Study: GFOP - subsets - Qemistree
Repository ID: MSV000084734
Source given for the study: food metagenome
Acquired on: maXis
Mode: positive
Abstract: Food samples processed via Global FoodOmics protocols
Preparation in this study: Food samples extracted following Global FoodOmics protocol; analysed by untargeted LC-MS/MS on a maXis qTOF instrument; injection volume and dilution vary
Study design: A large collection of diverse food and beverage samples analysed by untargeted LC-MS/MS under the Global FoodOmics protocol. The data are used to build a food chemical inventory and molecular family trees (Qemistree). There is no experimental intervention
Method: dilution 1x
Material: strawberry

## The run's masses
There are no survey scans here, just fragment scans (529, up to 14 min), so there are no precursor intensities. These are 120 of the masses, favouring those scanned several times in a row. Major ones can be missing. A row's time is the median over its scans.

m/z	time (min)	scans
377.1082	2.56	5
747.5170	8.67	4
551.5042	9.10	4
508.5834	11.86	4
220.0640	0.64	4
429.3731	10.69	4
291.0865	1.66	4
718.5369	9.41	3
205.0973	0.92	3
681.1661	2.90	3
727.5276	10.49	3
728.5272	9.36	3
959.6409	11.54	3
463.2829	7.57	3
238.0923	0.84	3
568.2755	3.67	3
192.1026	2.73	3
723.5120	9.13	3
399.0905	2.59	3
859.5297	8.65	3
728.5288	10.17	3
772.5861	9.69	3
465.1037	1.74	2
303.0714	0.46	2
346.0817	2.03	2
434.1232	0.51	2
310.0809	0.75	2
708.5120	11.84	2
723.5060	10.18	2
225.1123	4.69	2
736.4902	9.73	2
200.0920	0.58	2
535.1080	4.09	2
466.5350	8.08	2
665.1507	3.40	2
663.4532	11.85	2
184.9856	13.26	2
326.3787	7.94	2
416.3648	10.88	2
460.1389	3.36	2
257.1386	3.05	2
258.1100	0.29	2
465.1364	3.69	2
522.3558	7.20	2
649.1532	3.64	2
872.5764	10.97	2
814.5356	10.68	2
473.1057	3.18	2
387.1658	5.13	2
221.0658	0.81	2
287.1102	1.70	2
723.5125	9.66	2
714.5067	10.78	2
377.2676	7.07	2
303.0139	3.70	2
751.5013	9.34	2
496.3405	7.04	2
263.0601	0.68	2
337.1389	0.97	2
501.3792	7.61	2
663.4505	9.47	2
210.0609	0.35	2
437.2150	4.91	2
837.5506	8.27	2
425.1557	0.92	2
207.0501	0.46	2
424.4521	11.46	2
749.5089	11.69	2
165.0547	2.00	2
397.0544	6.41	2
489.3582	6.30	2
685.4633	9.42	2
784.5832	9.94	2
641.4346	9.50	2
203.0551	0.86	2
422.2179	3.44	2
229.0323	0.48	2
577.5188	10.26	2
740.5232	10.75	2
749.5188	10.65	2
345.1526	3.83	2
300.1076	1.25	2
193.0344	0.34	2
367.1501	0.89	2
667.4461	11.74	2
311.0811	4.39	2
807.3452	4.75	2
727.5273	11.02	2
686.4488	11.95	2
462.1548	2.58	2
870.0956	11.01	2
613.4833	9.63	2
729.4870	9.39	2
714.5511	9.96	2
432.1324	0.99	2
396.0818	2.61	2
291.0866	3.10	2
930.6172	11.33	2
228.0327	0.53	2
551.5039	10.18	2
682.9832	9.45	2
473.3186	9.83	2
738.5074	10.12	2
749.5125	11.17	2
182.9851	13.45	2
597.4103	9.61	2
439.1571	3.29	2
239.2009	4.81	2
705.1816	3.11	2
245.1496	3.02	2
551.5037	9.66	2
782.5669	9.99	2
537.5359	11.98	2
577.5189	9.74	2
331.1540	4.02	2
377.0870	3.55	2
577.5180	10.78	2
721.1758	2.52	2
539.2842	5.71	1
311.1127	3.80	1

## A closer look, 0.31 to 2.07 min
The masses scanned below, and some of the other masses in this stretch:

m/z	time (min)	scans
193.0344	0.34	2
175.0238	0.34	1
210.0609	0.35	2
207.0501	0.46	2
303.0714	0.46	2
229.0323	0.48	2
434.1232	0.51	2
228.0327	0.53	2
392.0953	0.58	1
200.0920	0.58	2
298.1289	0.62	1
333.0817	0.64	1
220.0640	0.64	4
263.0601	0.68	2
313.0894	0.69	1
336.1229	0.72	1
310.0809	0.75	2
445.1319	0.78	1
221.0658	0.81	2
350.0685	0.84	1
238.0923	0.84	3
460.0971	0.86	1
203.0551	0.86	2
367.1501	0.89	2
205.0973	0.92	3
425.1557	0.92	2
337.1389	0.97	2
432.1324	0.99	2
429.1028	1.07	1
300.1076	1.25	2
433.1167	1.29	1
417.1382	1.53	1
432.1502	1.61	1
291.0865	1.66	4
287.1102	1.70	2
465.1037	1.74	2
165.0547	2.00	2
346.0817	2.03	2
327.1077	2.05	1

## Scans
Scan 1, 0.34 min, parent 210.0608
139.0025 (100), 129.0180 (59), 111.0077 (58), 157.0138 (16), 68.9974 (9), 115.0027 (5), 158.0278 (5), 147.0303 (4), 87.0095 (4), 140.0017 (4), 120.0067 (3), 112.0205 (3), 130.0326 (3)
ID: Likely Citric acid, O=C(O)CC(O)(CC(=O)O)C(=O)O (C6H8O7, [M+NH4]+). Class: Carboxylic acids and derivatives.
Possible structures for C6H8O7 [M+NH4]+ (probability): Citric acid, O=C(O)CC(O)(CC(=O)O)C(=O)O: 0.79 | other: 0.21
Fragment ions: 68.9974 C3HO2+ | 111.0077 C5H3O3+ | 115.0027 C4H3O4+ | 129.0180 C5H5O4+ | 157.0138 C6H5O5+

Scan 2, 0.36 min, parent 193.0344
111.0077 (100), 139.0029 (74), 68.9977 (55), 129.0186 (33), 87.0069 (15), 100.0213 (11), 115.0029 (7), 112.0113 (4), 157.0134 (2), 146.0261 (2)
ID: Appears at about the same time as scan 1, and the two masses fit one molecule, C6H8O7, as [M+NH4]+ there and [M+H]+ here. Level 2: Citric acid | C6H8O7 | [M+H]+ | O=C(O)CC(O)(CC(=O)O)C(=O)O. Compound class: Organic acids and derivatives > Carboxylic acids and derivatives.
Fragment ions: 68.9977 C3HO2+ | 87.0069 C3H3O3+ | 111.0077 C5H3O3+ | 115.0029 C4H3O4+ | 129.0186 C5H5O4+

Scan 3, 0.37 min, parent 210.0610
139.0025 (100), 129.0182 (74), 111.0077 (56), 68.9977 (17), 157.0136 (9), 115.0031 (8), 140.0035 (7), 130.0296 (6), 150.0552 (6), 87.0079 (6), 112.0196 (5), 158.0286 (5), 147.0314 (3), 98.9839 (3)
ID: Likely Citric acid, O=C(O)CC(O)(CC(=O)O)C(=O)O (C6H8O7, [M+NH4]+). Class: Carboxylic acids and derivatives.
Possible structures for C6H8O7 [M+NH4]+ (probability): Citric acid, O=C(O)CC(O)(CC(=O)O)C(=O)O: 0.78 | other: 0.22
Fragment ions: 68.9977 C3HO2+ | 87.0079 C3H3O3+ | 111.0077 C5H3O3+ | 115.0031 C4H3O4+ | 129.0182 C5H5O4+ | 157.0136 C6H5O5+

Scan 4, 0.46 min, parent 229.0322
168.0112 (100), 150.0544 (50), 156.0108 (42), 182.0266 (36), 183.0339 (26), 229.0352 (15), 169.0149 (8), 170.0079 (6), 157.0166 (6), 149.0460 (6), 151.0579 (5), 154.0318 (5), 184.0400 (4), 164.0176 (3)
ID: The ion is C7H10NaO7+. Another ion of the same compound would help confirm this. Some main peaks are unassigned, so the spectrum may be mixed.

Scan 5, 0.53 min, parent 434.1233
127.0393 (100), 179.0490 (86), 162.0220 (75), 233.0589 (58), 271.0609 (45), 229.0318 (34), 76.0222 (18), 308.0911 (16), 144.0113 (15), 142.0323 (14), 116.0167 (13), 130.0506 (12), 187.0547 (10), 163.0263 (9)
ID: Ion C16H24N3O9S+, likely [M+H]+ of C16H23N3O9S; structure open. Class: Carboxylic acids and derivatives.
Fragment ions: 76.0222 C2H6NS+ | 116.0167 C4H6NOS+ | 127.0393 C6H7O3+ | 130.0506 C5H8NO3+ | 142.0323 C6H8NOS+ | 144.0113 C5H6NO2S+ | 162.0220 C5H8NO3S+ | 229.0318 C13H9O2S+ | 271.0609 C15H11O5+ | 308.0911 C10H18N3O6S+

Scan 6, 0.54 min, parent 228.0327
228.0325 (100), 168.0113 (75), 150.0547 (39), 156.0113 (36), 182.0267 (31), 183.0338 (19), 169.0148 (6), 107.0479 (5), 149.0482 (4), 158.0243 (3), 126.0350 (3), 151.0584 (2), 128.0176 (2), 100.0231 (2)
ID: Ion C9H10NO4S+, likely [M+H]+ of C9H9NO4S; structure open. Class: Benzothiazines.
Possible structures for C9H9NO4S [M+H]+ (probability): O=C(O)C1CSc2cc(O)c(O)cc2N1 (in silico): 0.18 | O=C(O)C1CSc2c(O)ccc(O)c2N1 (in silico): 0.03 | other: 0.79
Fragment ions: 150.0547 C8H8NO2+ | 156.0113 C6H6NO2S+ | 168.0113 C7H6NO2S+ | 182.0267 C8H8NO2S+ | 228.0325 C9H10NO4S+ (precursor)

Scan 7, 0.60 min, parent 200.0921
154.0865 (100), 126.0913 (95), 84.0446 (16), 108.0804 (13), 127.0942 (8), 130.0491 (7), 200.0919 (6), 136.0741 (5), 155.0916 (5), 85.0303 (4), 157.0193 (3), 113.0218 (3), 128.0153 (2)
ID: The ion is C9H14NO4+. Class: Carboxylic acids and derivatives.
Fragment ions: 84.0446 C4H6NO+ | 108.0804 C7H10N+ | 126.0913 C7H12NO+ | 130.0491 C5H8NO3+ | 154.0865 C8H12NO2+ | 200.0919 C9H14NO4+ (precursor)

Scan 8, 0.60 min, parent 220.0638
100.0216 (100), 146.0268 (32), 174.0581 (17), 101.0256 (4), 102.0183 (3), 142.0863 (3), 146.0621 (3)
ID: Ion C8H14NO4S+, likely [M+H]+ of C8H13NO4S; structure open. Class: Carboxylic acids and derivatives.
Possible structures for C8H13NO4S [M+H]+ (probability): 5-ethoxycarbonylthiomorpholine-3-carboxylic acid, CCOC(=O)C1CSCC(C(=O)O)N1: 0.18 | other: 0.82
Fragment ions: 100.0216 C4H6NS+ | 146.0268 C5H8NO2S+ | 174.0581 C7H12NO2S+

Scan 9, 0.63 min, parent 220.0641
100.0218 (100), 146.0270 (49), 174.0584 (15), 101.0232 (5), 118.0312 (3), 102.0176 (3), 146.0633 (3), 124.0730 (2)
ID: Ion C8H14NO4S+, likely [M+H]+ of C8H13NO4S; structure open. Class: Carboxylic acids and derivatives.
Possible structures for C8H13NO4S [M+H]+ (probability): 5-ethoxycarbonylthiomorpholine-3-carboxylic acid, CCOC(=O)C1CSCC(C(=O)O)N1: 0.18 | other: 0.82
Fragment ions: 100.0218 C4H6NS+ | 146.0270 C5H8NO2S+ | 174.0584 C7H12NO2S+

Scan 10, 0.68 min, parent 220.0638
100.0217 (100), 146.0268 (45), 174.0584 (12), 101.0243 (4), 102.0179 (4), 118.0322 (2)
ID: Ion C8H14NO4S+, likely [M+H]+ of C8H13NO4S; structure open. Class: Carboxylic acids and derivatives.
Possible structures for C8H13NO4S [M+H]+ (probability): 5-ethoxycarbonylthiomorpholine-3-carboxylic acid, CCOC(=O)C1CSCC(C(=O)O)N1: 0.18 | other: 0.82
Fragment ions: 100.0217 C4H6NS+ | 146.0268 C5H8NO2S+ | 174.0584 C7H12NO2S+

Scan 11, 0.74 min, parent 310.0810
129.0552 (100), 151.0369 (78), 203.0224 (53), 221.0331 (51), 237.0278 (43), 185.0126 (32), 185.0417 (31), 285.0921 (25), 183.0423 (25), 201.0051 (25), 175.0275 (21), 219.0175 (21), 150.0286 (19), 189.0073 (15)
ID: Mass differences fit C3H9NO2 to 219.0175. Fragments with one fitting formula: 129.0552 C6H9O3+. Formula: undetermined. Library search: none.

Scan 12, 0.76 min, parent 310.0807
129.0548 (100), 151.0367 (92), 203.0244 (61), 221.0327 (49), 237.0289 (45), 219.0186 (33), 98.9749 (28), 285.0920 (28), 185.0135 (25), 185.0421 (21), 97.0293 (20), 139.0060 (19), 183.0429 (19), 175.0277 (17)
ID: Ion formula probably C14H13N3NaO4+. Another ion of the same compound would help confirm this.
Fragment ions: 97.0293 C5H5O2+ | 129.0548 C6H9O3+ | 151.0367 C6H8NaO3+ | 221.0327 C11H6N2NaO2+

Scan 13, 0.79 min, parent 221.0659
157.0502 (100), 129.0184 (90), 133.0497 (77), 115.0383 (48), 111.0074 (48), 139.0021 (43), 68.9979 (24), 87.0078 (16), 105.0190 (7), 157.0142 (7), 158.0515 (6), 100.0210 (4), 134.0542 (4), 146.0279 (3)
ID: Ion C8H13O7+, likely [M+H]+ of C8H12O7; structure open. Class: Carboxylic acids and derivatives.
Possible structures for C8H12O7 [M+H]+ (probability): 2-(2-ethoxy-2-oxoethyl)-2-hydroxybutanedioic acid, CCOC(=O)CC(O)(CC(=O)O)C(=O)O: 0.12 | other: 0.88
Fragment ions: 68.9979 C3HO2+ | 87.0078 C3H3O3+ | 105.0190 C3H5O4+ | 111.0074 C5H3O3+ | 115.0383 C5H7O3+ | 129.0184 C5H5O4+ | 133.0497 C5H9O4+ | 157.0142 C6H5O5+ | 157.0502 C7H9O4+

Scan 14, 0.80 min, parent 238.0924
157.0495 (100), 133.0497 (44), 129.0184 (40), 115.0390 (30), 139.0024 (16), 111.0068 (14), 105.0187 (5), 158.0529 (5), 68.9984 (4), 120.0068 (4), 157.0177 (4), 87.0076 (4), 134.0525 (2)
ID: Appears at about the same time as scan 13, and together they fit one molecule, C8H12O7, as [M+H]+ there and [M+NH4]+ here. The ion is then C8H16NO7+.
Possible structures for C8H12O7 [M+NH4]+ (probability): 2-(2-ethoxy-2-oxoethyl)-2-hydroxybutanedioic acid, CCOC(=O)CC(O)(CC(=O)O)C(=O)O: 0.24 | 3-ethoxycarbonyl-3-hydroxypentanedioic acid, CCOC(=O)C(O)(CC(=O)O)CC(=O)O: 0.06 | other: 0.70
Fragment ions: 105.0187 C3H5O4+ | 111.0068 C5H3O3+ | 115.0390 C5H7O3+ | 129.0184 C5H5O4+ | 133.0497 C5H9O4+ | 157.0495 C7H9O4+

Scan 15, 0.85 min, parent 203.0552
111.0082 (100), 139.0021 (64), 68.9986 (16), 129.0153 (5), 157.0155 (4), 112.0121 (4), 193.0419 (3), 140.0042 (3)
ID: Comes out with scan 13, and together they fit one molecule, C8H12O7, as [M+H]+ there and [M+H-H2O]+ here. So this ion is probably C8H11O6+.
Fragment ions: 111.0082 C5H3O3+

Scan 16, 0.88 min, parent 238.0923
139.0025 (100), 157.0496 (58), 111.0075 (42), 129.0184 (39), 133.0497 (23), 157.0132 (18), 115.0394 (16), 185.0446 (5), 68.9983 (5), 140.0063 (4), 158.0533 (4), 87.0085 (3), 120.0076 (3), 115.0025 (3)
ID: Comes out with scan 13, and together they fit one molecule, C8H12O7, as [M+H]+ there and [M+NH4]+ here. That would make the ion C8H16NO7+.
Possible structures for C8H12O7 [M+NH4]+ (probability): 2-(2-ethoxy-2-oxoethyl)-2-hydroxybutanedioic acid, CCOC(=O)CC(O)(CC(=O)O)C(=O)O: 0.24 | 3-ethoxycarbonyl-3-hydroxypentanedioic acid, CCOC(=O)C(O)(CC(=O)O)CC(=O)O: 0.06 | other: 0.70
Fragment ions: 111.0075 C5H3O3+ | 115.0394 C5H7O3+ | 129.0184 C5H5O4+ | 133.0497 C5H9O4+ | 157.0132 C6H5O5+ | 157.0496 C7H9O4+ | 185.0446 C8H9O5+

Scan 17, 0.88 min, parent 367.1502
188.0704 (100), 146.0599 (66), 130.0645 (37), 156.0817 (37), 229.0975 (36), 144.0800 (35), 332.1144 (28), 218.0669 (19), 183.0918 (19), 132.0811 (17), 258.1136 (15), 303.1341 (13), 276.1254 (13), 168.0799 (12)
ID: Formula C17H22N2O7, ion [M+H]+. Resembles 1-beta-D-Glucopyranosyl-L-tryptophan (NC(Cc1cn(C2OC(CO)C(O)C(O)C2O)c2ccccc12)C(=O)O) but not peak for peak; possibly an isomer. Belongs to Nucleosides, nucleotides, and analogues / Nucleoside and nucleotide analogues.
Fragment ions: 130.0645 C9H8N+ | 132.0811 C9H10N+ | 144.0800 C10H10N+ | 146.0599 C9H8NO+ | 156.0817 C11H10N+ | 168.0799 C12H10N+ | 183.0918 C12H11N2+ | 188.0704 C11H10NO2+ | 218.0669 C8H12NO6+ | 229.0975 C13H13N2O2+ | 258.1136 C15H16NO3+ | 303.1341 C16H19N2O4+ | 332.1144 C17H18NO6+

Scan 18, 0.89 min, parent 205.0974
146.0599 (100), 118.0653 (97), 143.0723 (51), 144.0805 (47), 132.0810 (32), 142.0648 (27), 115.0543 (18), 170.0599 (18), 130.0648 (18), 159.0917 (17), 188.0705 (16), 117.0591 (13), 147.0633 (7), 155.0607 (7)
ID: [M+H]+ of Tryptophan (C11H12N2O2); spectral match. NC(Cc1c[nH]c2ccccc12)C(=O)O. Belongs to Indoles and derivatives.
Fragment ions: 115.0543 C9H7+ | 118.0653 C8H8N+ (*c1c[nH]c2ccccc12) | 130.0648 C9H8N+ indolylmethyl (quinolinium) | 132.0810 C9H10N+ (*Cc1c[nH]c2ccccc12) | 142.0648 C10H8N+ | 143.0723 C10H9N+• | 144.0805 C10H10N+ | 146.0599 C9H8NO+ | 159.0917 C10H11N2+ tryptophan immonium | 170.0599 C11H8NO+ | 188.0705 C11H10NO2+

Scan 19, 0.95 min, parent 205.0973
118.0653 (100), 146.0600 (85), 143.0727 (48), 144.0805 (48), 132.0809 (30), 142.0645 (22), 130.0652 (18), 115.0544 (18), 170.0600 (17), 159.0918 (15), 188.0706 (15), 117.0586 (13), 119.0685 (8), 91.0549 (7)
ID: Tryptophan, C11H12N2O2, [M+H]+, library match (level 2). SMILES NC(Cc1c[nH]c2ccccc12)C(=O)O Isomers are not excluded. Class: Organoheterocyclic compounds / Indoles and derivatives.
Fragment ions: 91.0549 C7H7+ | 115.0544 C9H7+ | 118.0653 C8H8N+ (*c1c[nH]c2ccccc12) | 130.0652 C9H8N+ indolylmethyl (quinolinium) | 132.0809 C9H10N+ (*Cc1c[nH]c2ccccc12) | 142.0645 C10H8N+ | 143.0727 C10H9N+• | 144.0805 C10H10N+ | 146.0600 C9H8NO+ | 159.0918 C10H11N2+ tryptophan immonium | 170.0600 C11H8NO+ | 188.0706 C11H10NO2+

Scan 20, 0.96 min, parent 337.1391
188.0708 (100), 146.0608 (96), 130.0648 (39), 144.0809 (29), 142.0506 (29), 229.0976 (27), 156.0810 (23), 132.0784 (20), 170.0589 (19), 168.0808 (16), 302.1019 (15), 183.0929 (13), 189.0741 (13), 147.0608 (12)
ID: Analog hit: 1-beta-D-Glucopyranosyl-L-tryptophan | NC(Cc1cn(C2OC(CO)C(O)C(O)C2O)c2ccccc12)C(=O)O | [M+H]+ | delta -30.0106 | -CH2O. So [M+H]+ of C16H20N2O6. Treat the relationship as a lead only.
Fragment ions: 130.0648 C9H8N+ | 142.0506 C6H8NO3+ | 144.0809 C10H10N+ | 146.0608 C9H8NO+ | 156.0810 C11H10N+ | 168.0808 C12H10N+ | 188.0708 C11H10NO2+ | 229.0976 C13H13N2O2+ | 302.1019 C16H16NO5+

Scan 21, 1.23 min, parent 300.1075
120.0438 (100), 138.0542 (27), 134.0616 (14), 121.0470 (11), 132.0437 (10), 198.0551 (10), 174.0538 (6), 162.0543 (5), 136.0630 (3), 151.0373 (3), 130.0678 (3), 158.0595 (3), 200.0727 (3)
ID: Mass differences fit C6H10O5 to 138.0542, C6H12O6 to 120.0438. Formula: undetermined. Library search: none.

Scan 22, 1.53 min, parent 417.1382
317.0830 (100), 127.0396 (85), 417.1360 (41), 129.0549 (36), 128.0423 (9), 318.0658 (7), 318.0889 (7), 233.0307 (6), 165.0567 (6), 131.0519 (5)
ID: Fragments with one fitting formula: 129.0549 C6H9O3+, 127.0396 C6H7O3+. Formula: undetermined. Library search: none.

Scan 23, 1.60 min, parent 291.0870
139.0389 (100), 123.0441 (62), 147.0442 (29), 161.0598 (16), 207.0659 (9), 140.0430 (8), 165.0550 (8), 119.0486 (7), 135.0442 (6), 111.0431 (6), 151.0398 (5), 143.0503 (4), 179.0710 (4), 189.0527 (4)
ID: [M+H]+, C15H14O6, Oc1cc(C2Oc3cc(O)cc(O)c3CC2O)ccc1O, epicatechin [level 2] The spectrum does not separate it from 3`,4,4`,5,7-Pentahydroxyflavan (Oc1cc(O)c2c(c1)OC(c1ccc(O)c(O)c1)CC2O). Compound class: Phenylpropanoids and polyketides / Flavonoids.
Fragment ions: 119.0486 C8H7O+ | 123.0441 C7H7O2+ | 135.0442 C8H7O2+ | 139.0389 C7H7O3+ | 147.0442 C9H7O2+ | 151.0398 C8H7O3+ | 161.0598 C10H9O2+ | 165.0550 C9H9O3+ | 179.0710 C10H11O3+ | 207.0659 C11H11O4+

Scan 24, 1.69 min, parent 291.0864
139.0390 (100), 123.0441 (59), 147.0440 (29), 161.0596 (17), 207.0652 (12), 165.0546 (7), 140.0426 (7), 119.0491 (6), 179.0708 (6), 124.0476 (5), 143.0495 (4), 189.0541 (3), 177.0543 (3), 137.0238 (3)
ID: Putatively epicatechin (C15H14O6, [M+H]+): Oc1cc(O)c2c(c1)OC(c1ccc(O)c(O)c1)C(O)C2 The spectrum does not separate it from 3`,4,4`,5,7-Pentahydroxyflavan (Oc1cc(O)c2c(c1)OC(c1ccc(O)c(O)c1)CC2O). Class: Phenylpropanoids and polyketides > Flavonoids.
Fragment ions: 119.0491 C8H7O+ | 123.0441 C7H7O2+ | 137.0238 C7H5O3+ | 139.0390 C7H7O3+ | 143.0495 C10H7O+ | 147.0440 C9H7O2+ | 161.0596 C10H9O2+ | 165.0546 C9H9O3+ | 177.0543 C10H9O3+ | 179.0708 C10H11O3+ | 189.0541 C11H9O3+ | 207.0652 C11H11O4+

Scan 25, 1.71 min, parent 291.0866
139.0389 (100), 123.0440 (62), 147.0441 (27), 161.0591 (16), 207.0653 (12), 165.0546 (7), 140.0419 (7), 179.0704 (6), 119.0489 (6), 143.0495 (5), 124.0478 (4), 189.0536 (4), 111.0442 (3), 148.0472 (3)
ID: Neutral formula C15H14O6 ([M+H]+); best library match epicatechin, SMILES Oc1cc(O)c2c(c1)OC(c1ccc(O)c(O)c1)C(O)C2. The spectrum does not separate it from 3`,4,4`,5,7-Pentahydroxyflavan (Oc1cc(O)c2c(c1)OC(c1ccc(O)c(O)c1)CC2O). Belongs to Flavonoids.
Fragment ions: 111.0442 C6H7O2+ | 119.0489 C8H7O+ | 123.0440 C7H7O2+ | 139.0389 C7H7O3+ | 143.0495 C10H7O+ | 147.0441 C9H7O2+ | 161.0591 C10H9O2+ | 165.0546 C9H9O3+ | 179.0704 C10H11O3+ | 207.0653 C11H11O4+

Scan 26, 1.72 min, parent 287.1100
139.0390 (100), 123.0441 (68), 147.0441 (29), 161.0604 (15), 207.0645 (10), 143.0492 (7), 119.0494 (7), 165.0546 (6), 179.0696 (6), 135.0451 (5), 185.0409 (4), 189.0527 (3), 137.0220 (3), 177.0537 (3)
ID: Fragments with one fitting formula: 123.0441 C7H7O2+. Candidate ion formulas, none certain: C11H20NaO7+, score 0.33. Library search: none.

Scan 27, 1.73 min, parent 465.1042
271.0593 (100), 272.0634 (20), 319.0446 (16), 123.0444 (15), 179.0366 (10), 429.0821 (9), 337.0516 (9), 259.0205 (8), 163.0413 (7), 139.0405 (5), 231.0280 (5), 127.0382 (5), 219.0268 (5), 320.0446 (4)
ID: Mass differences fit C6H10O4 to 319.0446. Fragments with one fitting formula: 123.0444 C7H7O2+. Formula: undetermined. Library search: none.

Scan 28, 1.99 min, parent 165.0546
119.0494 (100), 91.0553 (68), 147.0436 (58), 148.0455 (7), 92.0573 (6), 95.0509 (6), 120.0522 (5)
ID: The ion is C9H9O3+. Class: Cinnamic acids and derivatives.
Fragment ions: 119.0494 C8H7O+ | 147.0436 C9H7O2+

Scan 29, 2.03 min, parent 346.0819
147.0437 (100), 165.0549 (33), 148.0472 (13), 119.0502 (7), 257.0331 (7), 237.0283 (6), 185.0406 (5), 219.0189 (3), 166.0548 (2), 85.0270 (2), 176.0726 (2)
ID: Formula: undetermined. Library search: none.

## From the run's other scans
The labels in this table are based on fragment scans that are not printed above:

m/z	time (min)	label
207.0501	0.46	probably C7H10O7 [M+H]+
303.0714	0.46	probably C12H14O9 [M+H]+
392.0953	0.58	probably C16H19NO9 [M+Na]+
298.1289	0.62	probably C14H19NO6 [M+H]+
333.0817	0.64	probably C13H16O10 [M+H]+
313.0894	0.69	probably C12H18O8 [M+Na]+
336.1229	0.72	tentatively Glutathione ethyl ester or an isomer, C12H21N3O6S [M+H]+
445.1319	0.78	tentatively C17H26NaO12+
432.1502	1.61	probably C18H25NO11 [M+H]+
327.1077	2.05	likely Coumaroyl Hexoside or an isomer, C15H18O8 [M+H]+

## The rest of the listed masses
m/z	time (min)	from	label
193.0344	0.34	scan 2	putatively Citric acid, C6H8O7 [M+H]+
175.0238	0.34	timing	probably [M+H-H2O]+ of the molecule that gives 193.0344 (putatively Citric acid)
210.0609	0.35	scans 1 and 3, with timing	probably [M+NH4]+ of the molecule that gives 193.0344 (putatively Citric acid)
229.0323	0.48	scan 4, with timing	probably [M+Na]+ of the molecule that gives 207.0501 (C7H10O7)
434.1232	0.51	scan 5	probably C16H23N3O9S [M+H]+
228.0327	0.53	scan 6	probably C9H9NO4S [M+H]+
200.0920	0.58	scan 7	C9H14NO4+
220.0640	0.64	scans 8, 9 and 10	probably C8H13NO4S [M+H]+
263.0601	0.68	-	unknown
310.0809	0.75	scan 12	tentatively C14H13N3NaO4+
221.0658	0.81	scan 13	probably C8H12O7 [M+H]+
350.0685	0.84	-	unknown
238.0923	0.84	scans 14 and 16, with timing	probably [M+NH4]+ of the molecule that gives 221.0658 (C8H12O7)
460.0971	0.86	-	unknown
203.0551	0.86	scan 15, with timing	probably [M+H-H2O]+ of the molecule that gives 221.0658 (C8H12O7)
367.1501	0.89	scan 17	tentatively 1-beta-D-Glucopyranosyl-L-tryptophan or an isomer, C17H22N2O7 [M+H]+
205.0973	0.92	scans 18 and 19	putatively Tryptophan, C11H12N2O2 [M+H]+
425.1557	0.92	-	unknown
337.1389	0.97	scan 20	probably C16H20N2O6 [M+H]+
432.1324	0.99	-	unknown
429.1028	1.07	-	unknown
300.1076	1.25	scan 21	unknown
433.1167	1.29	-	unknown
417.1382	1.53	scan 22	unknown
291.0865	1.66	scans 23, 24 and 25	putatively epicatechin or an isomer, C15H14O6 [M+H]+
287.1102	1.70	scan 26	unknown
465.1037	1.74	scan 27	unknown
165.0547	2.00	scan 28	C9H9O3+
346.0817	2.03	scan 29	unknown

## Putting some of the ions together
- At 0.34 min, 3 masses probably come from one molecule, putatively Citric acid (C6H8O7): 193.0344 [M+H]+, 210.0609 [M+NH4]+ and 175.0238 [M+H-H2O]+.
- At 0.46 min, 2 masses probably come from one molecule, C7H10O7: 207.0501 [M+H]+ and 229.0323 [M+Na]+.
- At 0.81 min, 3 masses probably come from one molecule, C8H12O7: 221.0658 [M+H]+, 238.0923 [M+NH4]+ and 203.0551 [M+H-H2O]+.